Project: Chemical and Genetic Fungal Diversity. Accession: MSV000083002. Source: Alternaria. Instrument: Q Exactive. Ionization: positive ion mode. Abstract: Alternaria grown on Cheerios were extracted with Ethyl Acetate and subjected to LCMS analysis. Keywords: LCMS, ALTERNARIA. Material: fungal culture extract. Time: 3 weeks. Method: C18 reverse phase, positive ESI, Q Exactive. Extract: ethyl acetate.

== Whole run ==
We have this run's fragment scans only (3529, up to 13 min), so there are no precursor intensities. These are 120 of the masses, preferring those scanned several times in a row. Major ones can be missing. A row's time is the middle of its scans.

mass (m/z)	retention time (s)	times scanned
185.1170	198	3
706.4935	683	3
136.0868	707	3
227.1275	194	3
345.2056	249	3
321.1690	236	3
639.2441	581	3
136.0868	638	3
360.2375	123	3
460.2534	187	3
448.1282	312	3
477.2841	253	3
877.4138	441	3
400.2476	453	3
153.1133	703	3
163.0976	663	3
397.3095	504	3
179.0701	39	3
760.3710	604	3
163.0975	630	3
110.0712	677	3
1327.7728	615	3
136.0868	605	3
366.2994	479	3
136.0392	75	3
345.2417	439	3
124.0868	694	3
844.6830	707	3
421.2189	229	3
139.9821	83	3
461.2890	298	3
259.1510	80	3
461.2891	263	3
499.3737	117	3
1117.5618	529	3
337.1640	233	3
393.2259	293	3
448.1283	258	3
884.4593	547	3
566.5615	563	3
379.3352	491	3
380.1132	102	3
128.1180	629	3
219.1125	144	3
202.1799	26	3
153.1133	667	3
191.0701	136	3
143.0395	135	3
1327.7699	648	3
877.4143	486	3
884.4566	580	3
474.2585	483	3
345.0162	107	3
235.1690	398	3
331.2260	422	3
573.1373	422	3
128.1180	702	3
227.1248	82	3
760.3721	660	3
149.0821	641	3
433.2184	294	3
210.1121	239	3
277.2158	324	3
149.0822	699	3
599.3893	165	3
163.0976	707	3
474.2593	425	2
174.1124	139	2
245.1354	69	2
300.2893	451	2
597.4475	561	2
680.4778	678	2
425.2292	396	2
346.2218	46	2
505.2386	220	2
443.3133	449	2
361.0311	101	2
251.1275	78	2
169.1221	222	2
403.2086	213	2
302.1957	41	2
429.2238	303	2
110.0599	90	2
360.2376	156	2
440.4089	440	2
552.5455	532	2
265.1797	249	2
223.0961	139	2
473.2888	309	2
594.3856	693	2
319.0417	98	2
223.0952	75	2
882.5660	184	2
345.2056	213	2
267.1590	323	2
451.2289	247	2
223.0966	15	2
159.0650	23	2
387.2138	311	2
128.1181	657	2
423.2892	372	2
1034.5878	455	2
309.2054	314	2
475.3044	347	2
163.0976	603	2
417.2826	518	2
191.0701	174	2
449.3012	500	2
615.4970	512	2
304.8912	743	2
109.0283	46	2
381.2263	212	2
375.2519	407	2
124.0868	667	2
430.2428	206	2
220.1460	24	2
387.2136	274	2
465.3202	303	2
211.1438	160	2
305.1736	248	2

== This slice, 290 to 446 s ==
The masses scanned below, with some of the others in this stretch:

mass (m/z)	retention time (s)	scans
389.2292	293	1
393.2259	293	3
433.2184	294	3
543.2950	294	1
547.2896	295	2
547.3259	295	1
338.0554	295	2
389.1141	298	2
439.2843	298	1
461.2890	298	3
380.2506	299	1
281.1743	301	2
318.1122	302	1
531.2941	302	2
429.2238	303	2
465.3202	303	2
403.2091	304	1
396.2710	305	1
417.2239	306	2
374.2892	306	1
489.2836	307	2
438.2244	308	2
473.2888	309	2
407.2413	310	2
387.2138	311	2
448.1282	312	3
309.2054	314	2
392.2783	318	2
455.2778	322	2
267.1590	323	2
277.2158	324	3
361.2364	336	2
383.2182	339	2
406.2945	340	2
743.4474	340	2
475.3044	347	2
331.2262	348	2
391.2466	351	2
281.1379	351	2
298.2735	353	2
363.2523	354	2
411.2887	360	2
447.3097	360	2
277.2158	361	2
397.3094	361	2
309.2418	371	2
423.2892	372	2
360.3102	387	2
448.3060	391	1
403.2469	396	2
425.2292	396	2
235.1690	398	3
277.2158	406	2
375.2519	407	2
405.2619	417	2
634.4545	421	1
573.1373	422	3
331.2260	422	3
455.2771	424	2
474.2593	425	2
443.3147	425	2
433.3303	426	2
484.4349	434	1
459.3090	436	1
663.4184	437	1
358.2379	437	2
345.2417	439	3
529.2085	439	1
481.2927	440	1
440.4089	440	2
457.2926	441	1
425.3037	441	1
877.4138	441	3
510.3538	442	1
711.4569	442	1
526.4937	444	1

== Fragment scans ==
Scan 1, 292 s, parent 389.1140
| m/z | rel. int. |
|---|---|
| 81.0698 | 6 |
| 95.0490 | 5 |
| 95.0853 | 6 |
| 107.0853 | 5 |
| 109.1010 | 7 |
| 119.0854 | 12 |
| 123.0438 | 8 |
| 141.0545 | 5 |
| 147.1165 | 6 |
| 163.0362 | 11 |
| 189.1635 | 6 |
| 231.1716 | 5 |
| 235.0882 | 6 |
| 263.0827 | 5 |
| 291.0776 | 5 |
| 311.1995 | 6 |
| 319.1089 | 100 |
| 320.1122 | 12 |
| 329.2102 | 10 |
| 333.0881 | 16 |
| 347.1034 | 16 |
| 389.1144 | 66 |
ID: Ion C21H22ClO5+, likely [M+H]+ of C21H21ClO5; structure open.
Peak formulas, by exact mass:
81.0698 C6H9+
95.0490 C6H7O+
95.0853 C7H11+
107.0853 C8H11+
109.1010 C8H13+
119.0854 C9H11+
123.0438 C7H7O2+
141.0545 C7H9O3+
147.1165 C11H15+
235.0882 C14H16ClO+
263.0827 C15H16ClO2+
291.0776 C16H16ClO3+
319.1089 C18H20ClO3+
333.0881 C18H18ClO4+
347.1034 C19H20ClO4+
389.1144 precursor

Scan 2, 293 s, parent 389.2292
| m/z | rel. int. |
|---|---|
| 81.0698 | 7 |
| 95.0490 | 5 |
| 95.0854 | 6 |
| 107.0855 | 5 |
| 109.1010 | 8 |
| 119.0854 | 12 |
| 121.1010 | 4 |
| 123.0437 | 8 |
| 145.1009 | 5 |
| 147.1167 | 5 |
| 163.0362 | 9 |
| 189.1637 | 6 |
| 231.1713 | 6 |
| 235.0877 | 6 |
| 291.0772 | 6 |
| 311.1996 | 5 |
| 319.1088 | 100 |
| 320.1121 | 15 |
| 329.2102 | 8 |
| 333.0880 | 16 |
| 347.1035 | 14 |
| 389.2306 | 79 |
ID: The ion is C21H34NaO5+. This scan alone may not settle the call.

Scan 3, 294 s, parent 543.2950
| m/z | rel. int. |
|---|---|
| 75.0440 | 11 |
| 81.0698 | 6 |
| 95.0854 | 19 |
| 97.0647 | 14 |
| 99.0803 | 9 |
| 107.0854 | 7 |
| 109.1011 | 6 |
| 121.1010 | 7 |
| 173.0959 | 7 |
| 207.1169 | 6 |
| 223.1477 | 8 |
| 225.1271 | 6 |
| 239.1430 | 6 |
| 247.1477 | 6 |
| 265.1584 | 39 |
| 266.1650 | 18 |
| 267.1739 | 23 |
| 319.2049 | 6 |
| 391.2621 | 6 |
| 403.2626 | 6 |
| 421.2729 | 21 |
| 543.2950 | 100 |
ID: Formula candidates: C31H43O8+, score 0.80; C32H39N4O4+, score 0.13. If C31H43O8+: fragments: 421.2729 C28H37O3+, 403.2626 C28H35O2+, 391.2621 C27H35O2+, 319.2049 C23H27O+, 267.1739 C19H23O+, 265.1584 C19H21O+, 247.1477 C19H19+, 239.1430 C17H19O+, 225.1271 C16H17O+, 223.1477 C17H19+, 207.1169 C16H15+, 173.0959 C12H13O+, 109.1011 C8H13+, 107.0854 C8H11+, 99.0803 C6H11O+, 97.0647 C6H9O+, 95.0854 C7H11+, 81.0698 C6H9+, 75.0440 C3H7O2+. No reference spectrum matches.

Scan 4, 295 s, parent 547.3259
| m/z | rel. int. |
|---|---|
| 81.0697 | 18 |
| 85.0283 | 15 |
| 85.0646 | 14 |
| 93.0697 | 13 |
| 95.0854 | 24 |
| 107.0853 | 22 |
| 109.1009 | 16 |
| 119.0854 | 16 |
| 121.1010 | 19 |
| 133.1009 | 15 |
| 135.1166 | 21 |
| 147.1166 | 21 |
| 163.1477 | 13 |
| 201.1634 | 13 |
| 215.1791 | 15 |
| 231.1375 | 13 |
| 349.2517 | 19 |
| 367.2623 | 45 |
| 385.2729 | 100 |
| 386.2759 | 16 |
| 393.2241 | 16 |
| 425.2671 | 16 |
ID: Ion C31H47O8+, likely [M+H]+ of C31H46O8; structure open.
Peak formulas, by exact mass:
81.0697 C6H9+
85.0283 C4H5O2+
85.0646 C5H9O+
93.0697 C7H9+
95.0854 C7H11+
107.0853 C8H11+
109.1009 C8H13+
119.0854 C9H11+
133.1009 C10H13+
135.1166 C10H15+
147.1166 C11H15+
163.1477 C12H19+
201.1634 C15H21+
215.1791 C16H23+
231.1375 C15H19O2+
349.2517 C25H33O+
367.2623 C25H35O2+
385.2729 C25H37O3+
425.2671 C27H37O4+

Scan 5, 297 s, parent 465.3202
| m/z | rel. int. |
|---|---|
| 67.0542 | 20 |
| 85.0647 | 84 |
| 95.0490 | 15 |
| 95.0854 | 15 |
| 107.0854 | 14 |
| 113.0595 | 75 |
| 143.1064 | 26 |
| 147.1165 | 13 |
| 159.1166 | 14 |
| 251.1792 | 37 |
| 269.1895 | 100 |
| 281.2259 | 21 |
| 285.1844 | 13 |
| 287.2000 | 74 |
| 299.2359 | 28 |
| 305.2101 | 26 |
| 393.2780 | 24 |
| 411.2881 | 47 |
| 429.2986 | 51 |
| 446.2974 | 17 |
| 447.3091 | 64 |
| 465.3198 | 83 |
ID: Ion C27H45O6+, likely [M+H]+ of C27H44O6; structure open.
Peak formulas, by exact mass:
67.0542 C5H7+
85.0647 C5H9O+
95.0490 C6H7O+
95.0854 C7H11+
107.0854 C8H11+
113.0595 C6H9O2+
143.1064 C8H15O2+
147.1165 C11H15+
159.1166 C12H15+
251.1792 C19H23+
287.2000 C19H27O2+
299.2359 C21H31O+
305.2101 C19H29O3+
393.2780 C27H37O2+
411.2881 C27H39O3+
429.2986 C27H41O4+
447.3091 C27H43O5+
465.3198 precursor

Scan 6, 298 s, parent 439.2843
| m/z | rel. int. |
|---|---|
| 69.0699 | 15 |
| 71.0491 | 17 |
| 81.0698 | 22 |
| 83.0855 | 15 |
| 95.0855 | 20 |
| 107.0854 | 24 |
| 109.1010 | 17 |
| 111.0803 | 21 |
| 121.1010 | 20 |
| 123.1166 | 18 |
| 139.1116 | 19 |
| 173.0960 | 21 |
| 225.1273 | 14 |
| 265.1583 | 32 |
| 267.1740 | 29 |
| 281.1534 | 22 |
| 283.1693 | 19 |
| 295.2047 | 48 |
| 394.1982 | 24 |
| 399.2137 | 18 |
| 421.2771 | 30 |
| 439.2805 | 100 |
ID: By mass alone: 139.1116 C9H15O+, 123.1166 C9H15+, 111.0803 C7H11O+, 109.1010 C8H13+, 107.0854 C8H11+, 95.0855 C7H11+, 83.0855 C6H11+, 81.0698 C6H9+, 71.0491 C4H7O+, 69.0699 C5H9+. Formula: undetermined. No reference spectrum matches.

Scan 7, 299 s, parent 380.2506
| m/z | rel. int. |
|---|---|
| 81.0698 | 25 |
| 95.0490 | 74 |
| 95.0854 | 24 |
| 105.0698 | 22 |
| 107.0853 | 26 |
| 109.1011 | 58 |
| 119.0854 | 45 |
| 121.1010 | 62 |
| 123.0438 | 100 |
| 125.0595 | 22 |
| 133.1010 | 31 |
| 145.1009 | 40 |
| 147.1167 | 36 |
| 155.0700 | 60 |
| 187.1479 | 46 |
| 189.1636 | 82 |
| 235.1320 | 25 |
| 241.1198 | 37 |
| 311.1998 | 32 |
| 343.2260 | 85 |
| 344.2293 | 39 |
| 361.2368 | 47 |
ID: Ion C22H35O5+, likely [M+H]+ of C22H34O5; structure open. What was isolated is the M+1 isotope of that ion.

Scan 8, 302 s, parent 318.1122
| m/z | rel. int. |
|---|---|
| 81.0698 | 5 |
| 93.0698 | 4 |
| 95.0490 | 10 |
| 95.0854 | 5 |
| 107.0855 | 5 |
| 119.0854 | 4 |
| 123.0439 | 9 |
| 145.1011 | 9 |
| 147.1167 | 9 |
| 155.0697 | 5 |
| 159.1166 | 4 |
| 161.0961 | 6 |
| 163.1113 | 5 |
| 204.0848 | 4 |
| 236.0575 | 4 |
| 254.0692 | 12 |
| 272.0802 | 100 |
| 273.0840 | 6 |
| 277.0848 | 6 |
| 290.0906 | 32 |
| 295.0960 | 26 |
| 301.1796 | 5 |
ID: By mass alone: 163.1113 C11H15O+, 147.1167 C11H15+, 123.0439 C7H7O2+, 95.0854 C7H11+, 95.0490 C6H7O+. Formula: undetermined. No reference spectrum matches.

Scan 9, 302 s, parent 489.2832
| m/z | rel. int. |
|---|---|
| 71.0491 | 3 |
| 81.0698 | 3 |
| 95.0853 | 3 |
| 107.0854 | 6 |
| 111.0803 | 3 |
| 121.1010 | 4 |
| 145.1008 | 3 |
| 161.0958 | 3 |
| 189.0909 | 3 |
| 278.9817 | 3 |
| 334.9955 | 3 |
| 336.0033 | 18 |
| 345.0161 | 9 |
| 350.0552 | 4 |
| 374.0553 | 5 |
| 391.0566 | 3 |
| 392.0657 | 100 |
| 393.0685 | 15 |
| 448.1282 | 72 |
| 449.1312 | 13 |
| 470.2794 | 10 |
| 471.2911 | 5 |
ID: The ion is C28H41O7+. This scan alone may not settle the call. Some main peaks are unassigned, so the spectrum may be mixed.

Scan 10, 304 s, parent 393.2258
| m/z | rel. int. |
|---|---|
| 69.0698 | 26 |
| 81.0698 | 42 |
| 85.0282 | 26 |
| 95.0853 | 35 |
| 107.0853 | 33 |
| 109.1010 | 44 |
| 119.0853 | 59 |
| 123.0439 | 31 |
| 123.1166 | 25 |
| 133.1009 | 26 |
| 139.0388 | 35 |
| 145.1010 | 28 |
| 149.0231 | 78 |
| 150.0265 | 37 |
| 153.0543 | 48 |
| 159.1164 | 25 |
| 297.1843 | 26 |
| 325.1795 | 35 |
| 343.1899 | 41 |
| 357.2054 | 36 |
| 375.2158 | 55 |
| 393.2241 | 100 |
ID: Mass differences fit H2O to 375.2158, 2 H2O to 357.2054. By mass alone: 159.1164 C12H15+, 153.0543 C8H9O3+, 145.1010 C11H13+, 139.0388 C7H7O3+, 133.1009 C10H13+, 123.1166 C9H15+, 123.0439 C7H7O2+, 119.0853 C9H11+, 109.1010 C8H13+, 107.0853 C8H11+, 95.0853 C7H11+, 85.0282 C4H5O2+, 81.0698 C6H9+, 69.0698 C5H9+. Formula: undetermined. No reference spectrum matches.

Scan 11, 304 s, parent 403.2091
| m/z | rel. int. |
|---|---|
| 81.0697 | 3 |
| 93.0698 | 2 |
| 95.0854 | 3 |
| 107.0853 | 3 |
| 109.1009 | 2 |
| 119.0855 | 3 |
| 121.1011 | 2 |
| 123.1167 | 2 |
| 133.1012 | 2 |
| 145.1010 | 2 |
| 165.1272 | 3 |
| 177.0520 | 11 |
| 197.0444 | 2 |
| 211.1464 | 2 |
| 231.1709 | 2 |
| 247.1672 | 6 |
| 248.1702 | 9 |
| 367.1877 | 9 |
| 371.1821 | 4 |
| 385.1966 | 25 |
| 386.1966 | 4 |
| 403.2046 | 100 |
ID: Mass differences fit CH4O to 371.1821, 2 H2O to 367.1877. By mass alone: 165.1272 C11H17O+, 145.1010 C11H13+, 133.1012 C10H13+, 123.1167 C9H15+, 119.0855 C9H11+, 109.1009 C8H13+, 107.0853 C8H11+, 95.0854 C7H11+, 93.0698 C7H9+, 81.0697 C6H9+. Formula: undetermined. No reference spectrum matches.

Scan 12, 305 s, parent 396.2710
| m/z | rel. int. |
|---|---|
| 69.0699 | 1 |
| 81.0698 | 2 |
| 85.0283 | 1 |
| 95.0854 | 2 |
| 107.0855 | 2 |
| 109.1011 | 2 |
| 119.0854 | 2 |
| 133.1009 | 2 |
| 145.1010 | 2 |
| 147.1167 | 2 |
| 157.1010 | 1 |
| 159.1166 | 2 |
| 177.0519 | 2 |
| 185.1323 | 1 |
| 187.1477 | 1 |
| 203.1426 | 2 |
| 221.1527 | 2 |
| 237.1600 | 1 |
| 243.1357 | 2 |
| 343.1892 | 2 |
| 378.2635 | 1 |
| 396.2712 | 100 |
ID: Tentatively the lipid Cer 20:1;O4 (C20H39NO5, [M+Na]+). Another ion of the same compound would help confirm this.
Peak formulas, by exact mass:
69.0699 C5H9+
81.0698 C6H9+
85.0283 C4H5O2+
95.0854 C7H11+
107.0855 C8H11+
109.1011 C8H13+
119.0854 C9H11+
133.1009 C10H13+
145.1010 C11H13+
147.1167 C11H15+
157.1010 C12H13+
159.1166 C12H15+
185.1323 C14H17+
187.1477 C14H19+
203.1426 C14H19O+
396.2712 precursor

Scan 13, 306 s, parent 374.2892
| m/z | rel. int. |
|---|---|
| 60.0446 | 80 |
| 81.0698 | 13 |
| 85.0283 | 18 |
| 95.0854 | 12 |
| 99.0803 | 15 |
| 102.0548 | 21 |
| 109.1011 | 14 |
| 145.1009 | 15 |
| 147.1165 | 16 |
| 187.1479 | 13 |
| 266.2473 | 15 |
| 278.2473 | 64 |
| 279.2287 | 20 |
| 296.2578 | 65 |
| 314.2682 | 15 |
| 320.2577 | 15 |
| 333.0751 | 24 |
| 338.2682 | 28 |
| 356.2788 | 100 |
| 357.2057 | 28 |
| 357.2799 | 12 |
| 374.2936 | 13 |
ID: Appears at about the same time as scan 12, and together they fit one molecule, C20H39NO5, as [M+Na]+ there and [M+H]+ here. Tentatively the lipid Cer 20:1;O4 (C20H39NO5, [M+H]+).
Peak formulas, by exact mass:
60.0446 C2H6NO+
81.0698 C6H9+
85.0283 C4H5O2+
95.0854 C7H11+
99.0803 C6H11O+
102.0548 C4H8NO2+
109.1011 C8H13+
145.1009 C11H13+
147.1165 C11H15+
187.1479 C14H19+
266.2473 C17H32NO+
278.2473 C18H32NO+
296.2578 C18H34NO2+
314.2682 C18H36NO3+
320.2577 C20H34NO2+
338.2682 C20H36NO3+
356.2788 C20H38NO4+
374.2936 precursor

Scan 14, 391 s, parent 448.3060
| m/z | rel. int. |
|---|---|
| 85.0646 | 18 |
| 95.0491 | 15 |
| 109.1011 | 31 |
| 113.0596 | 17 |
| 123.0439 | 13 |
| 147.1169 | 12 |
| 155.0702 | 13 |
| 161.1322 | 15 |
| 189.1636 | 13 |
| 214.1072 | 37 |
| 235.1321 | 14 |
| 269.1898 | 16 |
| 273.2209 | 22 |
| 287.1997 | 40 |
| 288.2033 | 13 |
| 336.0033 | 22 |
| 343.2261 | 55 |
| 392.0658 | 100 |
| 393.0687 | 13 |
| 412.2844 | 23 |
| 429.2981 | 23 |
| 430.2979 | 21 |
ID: The ion is C26H42NO5+. Class: Prenol lipids.
Peak formulas, by exact mass:
85.0646 C5H9O+
95.0491 C6H7O+
109.1011 C8H13+
113.0596 C6H9O2+
123.0439 C7H7O2+
147.1169 C11H15+
155.0702 C8H11O3+
161.1322 C12H17+
189.1636 C14H21+
214.1072 C10H16NO4+
235.1321 C14H19O3+
269.1898 C19H25O+
273.2209 C19H29O+
287.1997 C19H27O2+
343.2261 C22H31O3+
412.2844 C26H38NO3+

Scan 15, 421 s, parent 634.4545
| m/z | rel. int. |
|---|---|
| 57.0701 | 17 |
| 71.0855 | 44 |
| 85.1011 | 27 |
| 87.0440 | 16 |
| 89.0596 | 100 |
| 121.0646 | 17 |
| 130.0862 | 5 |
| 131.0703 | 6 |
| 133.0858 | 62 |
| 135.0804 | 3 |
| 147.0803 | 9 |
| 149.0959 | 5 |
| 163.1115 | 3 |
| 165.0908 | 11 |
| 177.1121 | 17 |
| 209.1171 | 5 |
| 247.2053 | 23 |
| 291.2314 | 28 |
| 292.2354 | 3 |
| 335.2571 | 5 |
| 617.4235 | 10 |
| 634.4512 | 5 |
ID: [M+NH4]+ of C33H60O10; best candidate, uncertain: Nonoxynol-9, CCCCCCCCCc1ccc(OCCOCCOCCOCCOCCOCCOCCOCCOCCO)cc1.
Candidates for C33H60O10 [M+NH4]+, with the chance of each:
Nonoxynol-9, CCCCCCCCCc1ccc(OCCOCCOCCOCCOCCOCCOCCOCCOCCO)cc1 0.54
CCCCCCC(C)(C)c1ccc(OCCOCCOCCOCCOCCOCCOCCOCCOCCO)cc1 0.08
CCC(C)CC(C)(CC)c1ccc(OCCOCCOCCOCCOCCOCCOCCOCCOCCO)cc1 0.06
CCC(C)CCC(CC)c1ccc(OCCOCCOCCOCCOCCOCCOCCOCCOCCO)cc1 0.06
something else 0.26
Peak formulas, by exact mass:
57.0701 C4H9+
71.0855 C5H11+
85.1011 C6H13+
87.0440 C4H7O2+
89.0596 C4H9O2+
121.0646 C8H9O+
131.0703 C6H11O3+
133.0858 C6H13O3+
147.0803 C10H11O+
149.0959 C10H13O+
165.0908 C10H13O2+
177.1121 C8H17O4+
209.1171 C12H17O3+
247.2053 C17H27O+
291.2314 C19H31O2+
335.2571 C21H35O3+
617.4235 C33H61O10+
634.4512 precursor

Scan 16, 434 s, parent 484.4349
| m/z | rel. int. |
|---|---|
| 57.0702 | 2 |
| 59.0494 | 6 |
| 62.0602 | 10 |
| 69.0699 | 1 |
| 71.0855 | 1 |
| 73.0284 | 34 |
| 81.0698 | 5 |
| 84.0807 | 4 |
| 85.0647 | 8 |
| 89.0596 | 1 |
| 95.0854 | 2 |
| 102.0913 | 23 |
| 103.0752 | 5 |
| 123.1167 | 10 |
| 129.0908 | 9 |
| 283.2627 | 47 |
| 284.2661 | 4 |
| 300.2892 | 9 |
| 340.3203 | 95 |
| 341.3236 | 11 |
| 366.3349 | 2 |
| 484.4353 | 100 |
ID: Tentative composition C29H58NO4+.
Peak formulas, by exact mass:
59.0494 C3H7O+
62.0602 C2H8NO+
73.0284 C3H5O2+
81.0698 C6H9+
84.0807 C5H10N+
85.0647 C5H9O+
102.0913 C5H12NO+
103.0752 C5H11O2+
123.1167 C9H15+
129.0908 C7H13O2+
283.2627 C18H35O2+
300.2892 C18H38NO2+
340.3203 C21H42NO2+
484.4353 precursor

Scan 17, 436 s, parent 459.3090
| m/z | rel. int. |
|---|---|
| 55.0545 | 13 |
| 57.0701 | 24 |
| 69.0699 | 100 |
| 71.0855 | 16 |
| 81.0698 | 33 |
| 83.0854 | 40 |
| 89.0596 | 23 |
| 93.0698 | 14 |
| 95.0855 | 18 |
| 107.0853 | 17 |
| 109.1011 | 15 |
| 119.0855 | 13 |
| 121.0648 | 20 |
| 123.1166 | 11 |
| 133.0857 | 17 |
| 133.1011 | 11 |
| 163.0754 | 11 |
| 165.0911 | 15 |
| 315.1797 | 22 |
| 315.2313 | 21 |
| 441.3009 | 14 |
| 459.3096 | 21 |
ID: Ion C28H43O5+, likely [M+H]+ of C28H42O5; structure open.
Candidates for C28H42O5 [M+H]+, with the chance of each:
Chaxine B, CC(C)C(C)C=CC(C)C1CCC2C(=CC(=O)OC3(C)CCC(O)CC3=O)C(=O)CCC21C 0.09
CC(C)C(C)C=CC(C)C1CCC2C34CCC5C6OOC6CCC5(C)C3C(OO4)C(=O)C12C 0.06
something else 0.85
Peak formulas, by exact mass:
55.0545 C4H7+
57.0701 C4H9+
69.0699 C5H9+
71.0855 C5H11+
81.0698 C6H9+
83.0854 C6H11+
93.0698 C7H9+
95.0855 C7H11+
107.0853 C8H11+
109.1011 C8H13+
119.0855 C9H11+
121.0648 C8H9O+
123.1166 C9H15+
133.1011 C10H13+
163.0754 C10H11O2+
165.0911 C10H13O2+
315.2313 C21H31O2+
459.3096 precursor

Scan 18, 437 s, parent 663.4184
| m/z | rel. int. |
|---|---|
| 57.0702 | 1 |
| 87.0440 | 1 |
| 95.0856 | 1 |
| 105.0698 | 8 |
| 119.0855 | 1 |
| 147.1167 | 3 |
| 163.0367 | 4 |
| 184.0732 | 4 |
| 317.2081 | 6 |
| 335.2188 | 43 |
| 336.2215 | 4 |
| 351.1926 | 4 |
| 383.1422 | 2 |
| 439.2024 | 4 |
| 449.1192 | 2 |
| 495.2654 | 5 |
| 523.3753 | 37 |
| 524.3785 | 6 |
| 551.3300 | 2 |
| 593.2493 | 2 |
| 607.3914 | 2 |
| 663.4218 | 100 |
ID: By mass alone: 147.1167 C11H15+, 105.0698 C8H9+. Formula: undetermined. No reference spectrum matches.

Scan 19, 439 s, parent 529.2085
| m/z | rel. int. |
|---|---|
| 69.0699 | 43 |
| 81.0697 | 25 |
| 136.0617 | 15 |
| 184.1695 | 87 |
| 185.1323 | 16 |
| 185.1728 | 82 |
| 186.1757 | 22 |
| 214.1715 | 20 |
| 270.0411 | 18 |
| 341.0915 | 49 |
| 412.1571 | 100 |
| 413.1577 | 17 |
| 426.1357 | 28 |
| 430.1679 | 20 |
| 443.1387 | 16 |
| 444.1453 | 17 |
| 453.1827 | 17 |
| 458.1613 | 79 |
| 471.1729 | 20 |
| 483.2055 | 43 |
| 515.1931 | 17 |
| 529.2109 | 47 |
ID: By mass alone: 136.0617 C5H6N5+, 81.0697 C6H9+, 69.0699 C5H9+. Formula: undetermined. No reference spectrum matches.

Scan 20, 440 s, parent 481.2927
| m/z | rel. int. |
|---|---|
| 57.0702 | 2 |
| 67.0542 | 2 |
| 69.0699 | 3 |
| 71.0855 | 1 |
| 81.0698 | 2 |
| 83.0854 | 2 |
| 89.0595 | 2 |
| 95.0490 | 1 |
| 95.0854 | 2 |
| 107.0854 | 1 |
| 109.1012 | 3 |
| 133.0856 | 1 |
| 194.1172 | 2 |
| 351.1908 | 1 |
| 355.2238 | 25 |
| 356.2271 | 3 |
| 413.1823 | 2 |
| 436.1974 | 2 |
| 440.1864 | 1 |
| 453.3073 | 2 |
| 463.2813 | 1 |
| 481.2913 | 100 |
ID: Elutes with scan 17, and the two masses fit one molecule, C28H42O5, as [M+H]+ there and [M+Na]+ here. That would make the ion C28H42NaO5+.
Candidates for C28H42O5 [M+Na]+, with the chance of each:
Chaxine B, CC(C)C(C)C=CC(C)C1CCC2C(=CC(=O)OC3(C)CCC(O)CC3=O)C(=O)CCC21C 0.16
something else 0.84
Peak formulas, by exact mass:
57.0702 C4H9+
67.0542 C5H7+
69.0699 C5H9+
71.0855 C5H11+
81.0698 C6H9+
83.0854 C6H11+
95.0490 C6H7O+
95.0854 C7H11+
109.1012 C8H13+
355.2238 C21H32NaO3+
463.2813 C28H40NaO4+
481.2913 precursor

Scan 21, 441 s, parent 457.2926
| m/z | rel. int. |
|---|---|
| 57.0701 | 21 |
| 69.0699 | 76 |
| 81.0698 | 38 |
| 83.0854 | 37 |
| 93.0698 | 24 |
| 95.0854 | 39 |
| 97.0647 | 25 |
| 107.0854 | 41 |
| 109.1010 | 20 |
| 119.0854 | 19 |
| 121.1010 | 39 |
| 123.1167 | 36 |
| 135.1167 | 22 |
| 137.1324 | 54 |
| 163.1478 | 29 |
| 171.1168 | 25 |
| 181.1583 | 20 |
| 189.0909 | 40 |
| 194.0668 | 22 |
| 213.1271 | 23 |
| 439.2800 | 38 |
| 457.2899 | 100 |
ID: Formula candidates: C28H41O5+, score 0.73; C21H46O8P+, score 0.20. If C28H41O5+: assigned ions: 213.1271 C15H17O+, 189.0909 C12H13O2+, 181.1583 C12H21O+, 171.1168 C13H15+, 163.1478 C12H19+, 137.1324 C10H17+, 135.1167 C10H15+, 123.1167 C9H15+, 119.0854 C9H11+, 109.1010 C8H13+, 107.0854 C8H11+, 97.0647 C6H9O+, 95.0854 C7H11+, 93.0698 C7H9+, 83.0854 C6H11+, 81.0698 C6H9+, 69.0699 C5H9+, 57.0701 C4H9+. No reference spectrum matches. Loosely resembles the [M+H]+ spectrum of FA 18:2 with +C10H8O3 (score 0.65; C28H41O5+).

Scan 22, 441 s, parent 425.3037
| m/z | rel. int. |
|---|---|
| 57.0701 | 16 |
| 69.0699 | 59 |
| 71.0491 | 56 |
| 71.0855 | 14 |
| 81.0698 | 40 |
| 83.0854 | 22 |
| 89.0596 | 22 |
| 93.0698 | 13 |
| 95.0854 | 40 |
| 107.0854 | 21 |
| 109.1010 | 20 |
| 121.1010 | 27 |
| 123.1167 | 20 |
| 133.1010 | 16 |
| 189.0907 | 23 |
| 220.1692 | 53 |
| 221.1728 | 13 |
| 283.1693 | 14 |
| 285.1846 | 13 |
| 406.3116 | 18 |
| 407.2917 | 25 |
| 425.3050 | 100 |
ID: By mass alone: 133.1010 C10H13+, 123.1167 C9H15+, 109.1010 C8H13+, 107.0854 C8H11+, 95.0854 C7H11+, 93.0698 C7H9+, 89.0596 C4H9O2+, 83.0854 C6H11+, 81.0698 C6H9+, 71.0855 C5H11+, 71.0491 C4H7O+, 69.0699 C5H9+, 57.0701 C4H9+. Formula: undetermined. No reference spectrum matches.

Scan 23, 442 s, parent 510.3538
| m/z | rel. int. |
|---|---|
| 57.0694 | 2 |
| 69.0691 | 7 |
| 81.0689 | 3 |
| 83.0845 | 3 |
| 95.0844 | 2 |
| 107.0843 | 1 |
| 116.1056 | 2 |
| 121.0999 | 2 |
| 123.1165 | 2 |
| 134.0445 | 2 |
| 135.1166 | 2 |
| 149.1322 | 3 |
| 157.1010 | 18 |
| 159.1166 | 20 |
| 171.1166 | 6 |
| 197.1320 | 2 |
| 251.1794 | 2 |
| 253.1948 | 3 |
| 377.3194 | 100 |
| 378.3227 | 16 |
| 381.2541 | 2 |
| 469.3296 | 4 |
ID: By mass alone: 171.1166 C13H15+, 159.1166 C12H15+, 157.1010 C12H13+. Formula candidates: C25H53NO7P+, score 0.25. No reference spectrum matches.

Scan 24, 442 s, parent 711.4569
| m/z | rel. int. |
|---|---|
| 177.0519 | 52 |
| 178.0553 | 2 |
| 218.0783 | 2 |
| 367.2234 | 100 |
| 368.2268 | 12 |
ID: Tentative composition C44H64NaO6+. Class: Prenol lipids.
Peak formulas, by exact mass:
177.0519 C8H10NaO3+
367.2234 C22H32NaO3+

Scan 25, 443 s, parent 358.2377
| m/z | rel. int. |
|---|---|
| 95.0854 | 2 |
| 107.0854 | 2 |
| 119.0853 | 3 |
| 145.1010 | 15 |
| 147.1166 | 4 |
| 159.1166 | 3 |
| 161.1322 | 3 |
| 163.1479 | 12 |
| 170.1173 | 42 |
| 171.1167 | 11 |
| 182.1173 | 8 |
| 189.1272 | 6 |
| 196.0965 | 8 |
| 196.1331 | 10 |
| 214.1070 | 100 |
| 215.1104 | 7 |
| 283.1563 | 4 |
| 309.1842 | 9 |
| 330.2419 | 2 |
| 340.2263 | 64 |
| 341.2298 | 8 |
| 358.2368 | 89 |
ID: The ion is C22H32NO3+. Possibly formed in the source.
Peak formulas, by exact mass:
145.1010 C11H13+
147.1166 C11H15+
163.1479 C12H19+
170.1173 C9H16NO2+
171.1167 C13H15+
182.1173 C10H16NO2+
189.1272 C13H17O+
196.0965 C10H14NO3+
196.1331 C11H18NO2+
309.1842 C21H25O2+
340.2263 C22H30NO2+
358.2368 precursor

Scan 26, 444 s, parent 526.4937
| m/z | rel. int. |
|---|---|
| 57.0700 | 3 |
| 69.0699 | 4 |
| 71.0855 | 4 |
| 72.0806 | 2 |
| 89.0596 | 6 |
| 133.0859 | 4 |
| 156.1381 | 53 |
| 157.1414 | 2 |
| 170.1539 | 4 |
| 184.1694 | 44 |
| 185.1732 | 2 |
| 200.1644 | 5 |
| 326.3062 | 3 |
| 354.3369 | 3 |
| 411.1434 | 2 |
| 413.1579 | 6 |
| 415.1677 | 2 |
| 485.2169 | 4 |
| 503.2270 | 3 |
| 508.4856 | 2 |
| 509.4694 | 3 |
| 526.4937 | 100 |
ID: Tentative composition C31H64N3O3+. This scan alone may not settle the call.
Peak formulas, by exact mass:
57.0700 C4H9+
69.0699 C5H9+
71.0855 C5H11+
72.0806 C4H10N+
156.1381 C9H18NO+
170.1539 C10H20NO+
184.1694 C11H22NO+
200.1644 C11H22NO2+
354.3369 C22H44NO2+
526.4937 precursor

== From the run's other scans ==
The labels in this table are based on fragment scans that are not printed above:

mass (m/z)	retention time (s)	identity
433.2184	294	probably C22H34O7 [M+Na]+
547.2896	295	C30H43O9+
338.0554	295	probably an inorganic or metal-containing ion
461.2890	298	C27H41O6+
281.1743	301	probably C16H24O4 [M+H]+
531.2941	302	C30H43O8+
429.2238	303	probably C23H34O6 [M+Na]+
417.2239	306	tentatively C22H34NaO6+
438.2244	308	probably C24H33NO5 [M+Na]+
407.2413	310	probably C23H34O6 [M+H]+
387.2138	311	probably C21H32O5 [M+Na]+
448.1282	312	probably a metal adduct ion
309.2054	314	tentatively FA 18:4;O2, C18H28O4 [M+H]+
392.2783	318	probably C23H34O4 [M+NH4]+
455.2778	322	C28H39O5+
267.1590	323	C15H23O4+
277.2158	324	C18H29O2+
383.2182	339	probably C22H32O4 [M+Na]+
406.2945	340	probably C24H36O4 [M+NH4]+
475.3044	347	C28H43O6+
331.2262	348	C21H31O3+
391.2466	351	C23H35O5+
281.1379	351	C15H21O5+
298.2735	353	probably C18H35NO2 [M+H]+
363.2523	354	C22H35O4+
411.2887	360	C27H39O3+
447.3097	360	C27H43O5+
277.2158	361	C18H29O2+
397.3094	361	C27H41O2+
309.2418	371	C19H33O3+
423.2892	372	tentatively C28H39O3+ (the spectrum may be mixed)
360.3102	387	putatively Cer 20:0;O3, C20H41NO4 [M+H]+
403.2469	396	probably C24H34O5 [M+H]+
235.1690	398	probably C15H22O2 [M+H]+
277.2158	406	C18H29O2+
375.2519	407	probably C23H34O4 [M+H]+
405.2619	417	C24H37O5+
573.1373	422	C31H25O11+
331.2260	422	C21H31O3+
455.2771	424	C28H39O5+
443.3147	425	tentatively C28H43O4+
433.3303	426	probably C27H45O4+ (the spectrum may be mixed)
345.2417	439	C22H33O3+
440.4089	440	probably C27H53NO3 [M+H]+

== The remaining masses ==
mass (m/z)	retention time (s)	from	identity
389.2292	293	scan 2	probably C21H34NaO5+
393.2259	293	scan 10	unassigned
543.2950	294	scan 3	unassigned
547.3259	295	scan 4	probably C31H46O8 [M+H]+
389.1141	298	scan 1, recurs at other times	probably C21H21ClO5 [M+H]+ (perhaps background, or a peak's tail)
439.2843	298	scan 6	unassigned
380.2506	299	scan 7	perhaps an isotope peak of C22H35O5+
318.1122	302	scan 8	unassigned
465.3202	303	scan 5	probably C27H44O6 [M+H]+
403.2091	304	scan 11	unassigned
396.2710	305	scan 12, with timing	probably [M+Na]+ of the molecule that gives 374.2892 (tentatively Cer 20:1;O4)
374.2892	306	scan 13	tentatively Cer 20:1;O4, C20H39NO5 [M+H]+
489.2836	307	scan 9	probably C28H41O7+ (the spectrum may be mixed)
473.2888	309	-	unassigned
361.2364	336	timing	probably [M+H]+ of the molecule that gives 383.2182 (C22H32O4)
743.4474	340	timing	probably [2M+Na]+ of the molecule that gives 383.2182 (C22H32O4)
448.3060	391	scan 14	C26H42NO5+
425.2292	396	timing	probably [M+Na]+ of the molecule that gives 403.2469 (C24H34O5)
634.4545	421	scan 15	tentatively Nonoxynol-9, C33H60O10 [M+NH4]+, usually a lab contaminant
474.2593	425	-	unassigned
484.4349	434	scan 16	tentatively C29H58NO4+
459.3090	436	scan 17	probably C28H42O5 [M+H]+
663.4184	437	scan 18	unassigned
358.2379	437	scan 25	probably C22H32NO3+
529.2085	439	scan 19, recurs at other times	unassigned (perhaps background, or a peak's tail)
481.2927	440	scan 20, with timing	probably [M+Na]+ of the molecule that gives 459.3090 (C28H42O5)
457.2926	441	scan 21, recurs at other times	unassigned (perhaps background, or a peak's tail)
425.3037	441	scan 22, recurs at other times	unassigned (perhaps background, or a peak's tail)
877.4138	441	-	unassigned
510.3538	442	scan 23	unassigned
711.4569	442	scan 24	tentatively C44H64NaO6+
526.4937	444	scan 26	tentatively C31H64N3O3+

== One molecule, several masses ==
- At 306 s, 2 masses probably come from one molecule, tentatively Cer 20:1;O4 (C20H39NO5): 374.2892 [M+H]+ and 396.2710 [M+Na]+.
- At 339 s, 3 masses probably come from one molecule, C22H32O4: 383.2182 [M+Na]+, 361.2364 [M+H]+ and 743.4474 [2M+Na]+.
- At 396 s, 2 masses probably come from one molecule, C24H34O5: 403.2469 [M+H]+ and 425.2292 [M+Na]+.
- At 436 s, 2 masses probably come from one molecule, C28H42O5: 459.3090 [M+H]+ and 481.2927 [M+Na]+.